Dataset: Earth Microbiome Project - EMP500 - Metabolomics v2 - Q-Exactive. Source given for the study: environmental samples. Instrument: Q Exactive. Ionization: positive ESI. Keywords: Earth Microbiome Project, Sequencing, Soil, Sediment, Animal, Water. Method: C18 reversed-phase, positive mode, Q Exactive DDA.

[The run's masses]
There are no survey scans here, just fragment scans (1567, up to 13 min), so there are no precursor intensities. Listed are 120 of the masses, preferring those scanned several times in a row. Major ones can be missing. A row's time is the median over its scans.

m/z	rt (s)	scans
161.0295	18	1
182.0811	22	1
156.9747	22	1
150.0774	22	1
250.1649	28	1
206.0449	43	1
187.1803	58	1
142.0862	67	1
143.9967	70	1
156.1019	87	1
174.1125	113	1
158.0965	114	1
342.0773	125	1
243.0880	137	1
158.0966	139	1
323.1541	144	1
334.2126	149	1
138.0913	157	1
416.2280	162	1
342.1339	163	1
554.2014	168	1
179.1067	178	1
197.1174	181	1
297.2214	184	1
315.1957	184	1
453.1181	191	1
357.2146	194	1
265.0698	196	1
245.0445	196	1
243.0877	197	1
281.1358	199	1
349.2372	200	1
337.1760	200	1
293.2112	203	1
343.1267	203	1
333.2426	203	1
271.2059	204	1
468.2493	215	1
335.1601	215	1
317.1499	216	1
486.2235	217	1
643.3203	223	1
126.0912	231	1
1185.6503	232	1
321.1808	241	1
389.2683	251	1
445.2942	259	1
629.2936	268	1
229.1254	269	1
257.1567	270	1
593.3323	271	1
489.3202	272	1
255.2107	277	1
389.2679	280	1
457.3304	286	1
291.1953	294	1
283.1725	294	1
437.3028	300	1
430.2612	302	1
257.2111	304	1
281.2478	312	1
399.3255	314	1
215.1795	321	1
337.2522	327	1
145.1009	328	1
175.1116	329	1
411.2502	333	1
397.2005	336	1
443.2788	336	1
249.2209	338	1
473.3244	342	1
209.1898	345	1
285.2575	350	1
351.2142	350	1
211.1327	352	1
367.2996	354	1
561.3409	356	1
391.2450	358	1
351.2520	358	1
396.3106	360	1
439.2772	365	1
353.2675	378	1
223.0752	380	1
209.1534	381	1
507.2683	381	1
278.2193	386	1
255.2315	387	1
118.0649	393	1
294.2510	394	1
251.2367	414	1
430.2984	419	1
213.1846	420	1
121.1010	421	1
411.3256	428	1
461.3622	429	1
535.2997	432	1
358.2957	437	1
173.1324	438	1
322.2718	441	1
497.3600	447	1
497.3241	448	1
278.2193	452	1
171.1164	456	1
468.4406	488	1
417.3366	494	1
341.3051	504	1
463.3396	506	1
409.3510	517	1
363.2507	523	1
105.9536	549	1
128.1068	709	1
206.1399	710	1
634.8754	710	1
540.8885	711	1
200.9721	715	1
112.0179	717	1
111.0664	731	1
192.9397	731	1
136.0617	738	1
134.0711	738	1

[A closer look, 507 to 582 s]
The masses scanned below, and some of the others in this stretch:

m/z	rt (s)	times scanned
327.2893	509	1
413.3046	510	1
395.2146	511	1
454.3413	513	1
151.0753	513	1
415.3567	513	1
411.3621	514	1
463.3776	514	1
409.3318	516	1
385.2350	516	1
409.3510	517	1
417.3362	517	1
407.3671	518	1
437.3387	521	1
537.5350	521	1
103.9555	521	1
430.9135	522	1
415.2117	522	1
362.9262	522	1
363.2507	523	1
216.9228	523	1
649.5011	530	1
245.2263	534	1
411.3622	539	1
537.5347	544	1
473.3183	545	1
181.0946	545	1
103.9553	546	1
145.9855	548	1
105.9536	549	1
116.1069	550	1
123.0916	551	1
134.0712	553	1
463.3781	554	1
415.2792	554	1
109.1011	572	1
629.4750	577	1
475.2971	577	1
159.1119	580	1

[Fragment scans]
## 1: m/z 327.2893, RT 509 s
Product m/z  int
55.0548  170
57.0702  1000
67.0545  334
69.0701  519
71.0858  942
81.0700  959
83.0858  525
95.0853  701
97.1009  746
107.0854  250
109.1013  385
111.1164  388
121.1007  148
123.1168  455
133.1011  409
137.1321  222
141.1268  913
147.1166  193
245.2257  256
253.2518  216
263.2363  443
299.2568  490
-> Ion C20H39O3+, likely [M+H]+ of C20H38O3; structure open.
Ranked candidates for C20H38O3 [M+H]+: ethyl 10-oxooctadecanoate, CCCCCCCCC(=O)CCCCCCCCC(=O)OCC (0.24); other (0.76)

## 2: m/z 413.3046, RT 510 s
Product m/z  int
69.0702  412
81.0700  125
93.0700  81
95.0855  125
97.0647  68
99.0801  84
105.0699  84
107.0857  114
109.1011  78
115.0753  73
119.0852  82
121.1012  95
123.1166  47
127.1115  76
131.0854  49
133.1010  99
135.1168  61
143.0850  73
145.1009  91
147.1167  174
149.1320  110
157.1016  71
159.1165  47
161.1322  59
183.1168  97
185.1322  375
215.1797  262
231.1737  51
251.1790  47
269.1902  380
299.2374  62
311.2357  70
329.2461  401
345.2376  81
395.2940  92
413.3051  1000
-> The ion is C27H41O3+.
Ranked candidates for C27H40O3 [M+H]+: CC1CCC2(OC1)OC1CC3C4CC(=O)C5CC=CCC5(C)C4CCC3(C)C1C2C (0.15); CC1CCC2(OC1)OC1CC3C4CCC5CC=CCC5(C)C4CC(=O)C3(C)C1C2C (0.14); CC1CCC2(OC1)OC1CC3C4CCC5CC(=O)CCC5(C)C4C=CC3(C)C1C2C (in silico) (0.05); other (0.66)

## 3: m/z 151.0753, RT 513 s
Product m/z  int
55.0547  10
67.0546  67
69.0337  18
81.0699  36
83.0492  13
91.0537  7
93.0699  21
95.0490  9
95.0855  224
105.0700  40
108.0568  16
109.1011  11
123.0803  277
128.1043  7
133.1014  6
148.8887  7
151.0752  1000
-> Assigned product ions: 123.0803 C8H11O+, 105.0700 C8H9+, 95.0855 C7H11+, 93.0699 C7H9+, 81.0699 C6H9+, 67.0546 C5H7+. The ion is C9H11O2+.

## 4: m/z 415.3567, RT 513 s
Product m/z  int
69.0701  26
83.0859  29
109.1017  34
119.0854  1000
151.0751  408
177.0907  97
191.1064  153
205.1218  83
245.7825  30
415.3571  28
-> The ion is C28H47O2+.

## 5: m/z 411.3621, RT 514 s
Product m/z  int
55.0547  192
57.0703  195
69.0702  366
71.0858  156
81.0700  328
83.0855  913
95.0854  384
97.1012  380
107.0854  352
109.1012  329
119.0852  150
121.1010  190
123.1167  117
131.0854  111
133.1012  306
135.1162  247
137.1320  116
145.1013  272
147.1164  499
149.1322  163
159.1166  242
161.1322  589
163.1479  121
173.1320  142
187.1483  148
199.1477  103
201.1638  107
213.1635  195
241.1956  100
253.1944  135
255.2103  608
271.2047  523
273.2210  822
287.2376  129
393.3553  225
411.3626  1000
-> Fragments: 273.2210 C19H29O+, 271.2047 C19H27O+, 255.2103 C19H27+, 161.1322 C12H17+, 147.1164 C11H15+, 83.0855 C6H11+. The ion is C29H47O+. Likely class: Steroids and steroid derivatives.

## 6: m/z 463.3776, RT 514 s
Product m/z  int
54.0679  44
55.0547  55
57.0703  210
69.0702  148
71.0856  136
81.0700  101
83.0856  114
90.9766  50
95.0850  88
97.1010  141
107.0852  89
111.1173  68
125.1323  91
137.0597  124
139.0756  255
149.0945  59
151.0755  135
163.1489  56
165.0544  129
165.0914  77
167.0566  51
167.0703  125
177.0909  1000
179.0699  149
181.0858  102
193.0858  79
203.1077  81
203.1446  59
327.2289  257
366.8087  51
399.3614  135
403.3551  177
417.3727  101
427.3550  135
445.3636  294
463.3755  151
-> The ion is C29H51O4+.

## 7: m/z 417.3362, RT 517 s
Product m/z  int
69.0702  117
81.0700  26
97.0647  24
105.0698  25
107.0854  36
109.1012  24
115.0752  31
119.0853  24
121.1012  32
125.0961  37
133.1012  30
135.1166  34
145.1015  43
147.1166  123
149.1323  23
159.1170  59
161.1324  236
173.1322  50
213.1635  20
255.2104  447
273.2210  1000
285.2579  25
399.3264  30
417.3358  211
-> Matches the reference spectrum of Tigogenin. Formula C27H44O3, ion [M+H]+, structure CC1CCC2(OC1)OC1CC3C4CCC5CC(O)CCC5(C)C4CCC3(C)C1C2C. No standard was run, so an isomer is possible. (Lipids and lipid-like molecules > Prenol lipids)

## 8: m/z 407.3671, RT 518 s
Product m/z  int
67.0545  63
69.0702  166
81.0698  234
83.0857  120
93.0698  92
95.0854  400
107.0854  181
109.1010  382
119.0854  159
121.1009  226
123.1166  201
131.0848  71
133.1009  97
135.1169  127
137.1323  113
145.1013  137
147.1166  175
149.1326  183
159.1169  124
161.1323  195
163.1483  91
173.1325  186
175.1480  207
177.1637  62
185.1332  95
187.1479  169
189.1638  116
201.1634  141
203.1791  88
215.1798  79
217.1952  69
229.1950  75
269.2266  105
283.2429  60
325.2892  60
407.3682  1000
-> The ion is C30H47+.

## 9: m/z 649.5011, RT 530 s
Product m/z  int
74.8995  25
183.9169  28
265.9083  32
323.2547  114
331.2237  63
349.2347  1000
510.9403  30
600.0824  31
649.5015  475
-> Tentative formulas, best first: C37H70NaO7+ 0.10.

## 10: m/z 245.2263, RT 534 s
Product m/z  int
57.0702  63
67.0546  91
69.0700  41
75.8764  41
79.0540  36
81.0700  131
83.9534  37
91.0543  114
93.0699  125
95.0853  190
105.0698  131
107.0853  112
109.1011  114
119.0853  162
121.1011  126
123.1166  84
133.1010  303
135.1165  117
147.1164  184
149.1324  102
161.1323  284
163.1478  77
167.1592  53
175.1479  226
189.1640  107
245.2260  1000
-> The ion is C18H29+.

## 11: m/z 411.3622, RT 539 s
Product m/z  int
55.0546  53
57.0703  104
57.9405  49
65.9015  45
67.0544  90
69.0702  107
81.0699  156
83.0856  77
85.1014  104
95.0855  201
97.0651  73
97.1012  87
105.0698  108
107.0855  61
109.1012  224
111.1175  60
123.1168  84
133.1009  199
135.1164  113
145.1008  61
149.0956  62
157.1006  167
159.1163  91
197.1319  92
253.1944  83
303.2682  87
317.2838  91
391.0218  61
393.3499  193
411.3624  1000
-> Assigned product ions: 157.1006 C12H13+, 133.1009 C10H13+, 109.1012 C8H13+, 95.0855 C7H11+. The ion is C29H47O+. Likely class: Steroids and steroid derivatives.

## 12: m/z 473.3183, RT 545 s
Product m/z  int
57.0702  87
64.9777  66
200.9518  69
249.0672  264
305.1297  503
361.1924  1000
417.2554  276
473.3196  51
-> Ion C29H46O3P+, likely [M+H]+ of C29H45O3P; structure open.
Ranked candidates for C29H45O3P [M+H]+: CC(C)(C)c1ccc(OP(C)(=O)Oc2ccc(C(C)(C)C)cc2C(C)(C)C)c(C(C)(C)C)c1 (0.25); bis(2,4-ditert-butylphenyl) methyl phosphite, COP(Oc1ccc(C(C)(C)C)cc1C(C)(C)C)Oc1ccc(C(C)(C)C)cc1C(C)(C)C (0.14); Cc1cc(C(C)(C)C)c(OP(O)Oc2ccc(C(C)(C)C)cc2C(C)(C)C)c(C(C)(C)C)c1 (0.11); other (0.50)

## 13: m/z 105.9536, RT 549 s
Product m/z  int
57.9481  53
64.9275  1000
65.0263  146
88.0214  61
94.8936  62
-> Reads as inorganic or metal-containing ion.

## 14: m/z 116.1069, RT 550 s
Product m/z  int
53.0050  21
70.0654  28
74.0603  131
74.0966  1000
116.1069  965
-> The ion is C6H14NO+.

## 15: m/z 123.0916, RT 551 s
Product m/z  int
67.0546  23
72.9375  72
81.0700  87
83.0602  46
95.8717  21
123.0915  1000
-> Fragment formulas: 83.0602 C4H7N2+, 81.0700 C6H9+, 67.0546 C5H7+. Ion C7H11N2+, likely [M+H]+ of C7H10N2; structure open.
Ranked candidates for C7H10N2 [M+H]+: 6,7-diazatricyclo[3.2.2.02,4]non-6-ene, C1CC2N=NC1C1CC21 (0.11); 1-methyl-3-azabicyclo[3.1.0]hexane-3-carbonitrile, CC12CC1CN(C#N)C2 (0.08); spiro[2,3-diazabicyclo[2.2.1]hept-2-ene-7,1'-cyclopropane], C1CC2N=NC1C21CC1 (0.04); other (0.77)

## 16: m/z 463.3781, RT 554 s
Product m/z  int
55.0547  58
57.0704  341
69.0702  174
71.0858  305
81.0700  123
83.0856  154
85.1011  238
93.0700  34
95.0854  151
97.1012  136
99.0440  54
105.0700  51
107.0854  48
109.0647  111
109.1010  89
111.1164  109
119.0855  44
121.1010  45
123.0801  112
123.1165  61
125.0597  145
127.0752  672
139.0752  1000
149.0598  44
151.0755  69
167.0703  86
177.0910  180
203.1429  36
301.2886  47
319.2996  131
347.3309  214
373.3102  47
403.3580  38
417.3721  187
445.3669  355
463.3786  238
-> The ion is C29H51O4+.

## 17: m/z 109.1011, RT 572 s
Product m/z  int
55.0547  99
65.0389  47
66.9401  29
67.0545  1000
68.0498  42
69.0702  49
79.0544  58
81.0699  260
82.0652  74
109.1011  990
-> The ion is C8H13+.

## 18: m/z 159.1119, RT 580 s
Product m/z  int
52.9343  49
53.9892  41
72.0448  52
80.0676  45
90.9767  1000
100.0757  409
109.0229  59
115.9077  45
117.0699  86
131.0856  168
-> Small ions: 100.0757 C5H10NO+, 72.0448 C3H6NO+.

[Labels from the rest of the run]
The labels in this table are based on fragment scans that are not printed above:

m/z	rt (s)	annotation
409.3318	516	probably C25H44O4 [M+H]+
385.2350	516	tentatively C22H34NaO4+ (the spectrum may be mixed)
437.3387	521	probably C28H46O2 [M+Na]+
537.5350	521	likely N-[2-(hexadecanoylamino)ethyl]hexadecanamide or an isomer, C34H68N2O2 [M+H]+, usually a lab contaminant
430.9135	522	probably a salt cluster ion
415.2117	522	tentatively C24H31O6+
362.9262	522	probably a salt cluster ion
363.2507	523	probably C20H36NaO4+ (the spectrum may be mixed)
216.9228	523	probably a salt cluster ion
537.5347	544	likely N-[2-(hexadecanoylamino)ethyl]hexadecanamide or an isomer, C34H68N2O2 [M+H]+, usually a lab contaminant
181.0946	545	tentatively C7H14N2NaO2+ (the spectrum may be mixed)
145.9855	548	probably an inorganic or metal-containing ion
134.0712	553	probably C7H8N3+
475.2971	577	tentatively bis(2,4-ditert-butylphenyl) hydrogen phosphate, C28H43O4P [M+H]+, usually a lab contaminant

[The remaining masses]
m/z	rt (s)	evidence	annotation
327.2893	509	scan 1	probably C20H38O3 [M+H]+
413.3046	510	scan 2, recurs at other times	C27H41O3+ (perhaps background, or a peak's tail)
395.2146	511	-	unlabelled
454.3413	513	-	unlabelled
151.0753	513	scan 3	C9H11O2+
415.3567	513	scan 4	C28H47O2+
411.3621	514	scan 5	C29H47O+
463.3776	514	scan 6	C29H51O4+
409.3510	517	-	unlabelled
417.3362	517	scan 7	putatively Tigogenin, C27H44O3 [M+H]+
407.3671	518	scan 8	C30H47+
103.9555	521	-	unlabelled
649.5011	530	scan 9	unlabelled
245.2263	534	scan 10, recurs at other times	C18H29+ (perhaps background, or a peak's tail)
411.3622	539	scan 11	C29H47O+
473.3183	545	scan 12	probably C29H45O3P [M+H]+
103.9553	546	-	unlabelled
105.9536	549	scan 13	probably an inorganic or metal-containing ion
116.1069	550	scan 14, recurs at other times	C6H14NO+ (perhaps background, or a peak's tail)
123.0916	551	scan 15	probably C7H10N2 [M+H]+
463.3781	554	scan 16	C29H51O4+
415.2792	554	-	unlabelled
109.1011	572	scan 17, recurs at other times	C8H13+ (perhaps background, or a peak's tail)
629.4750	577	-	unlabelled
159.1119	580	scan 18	unlabelled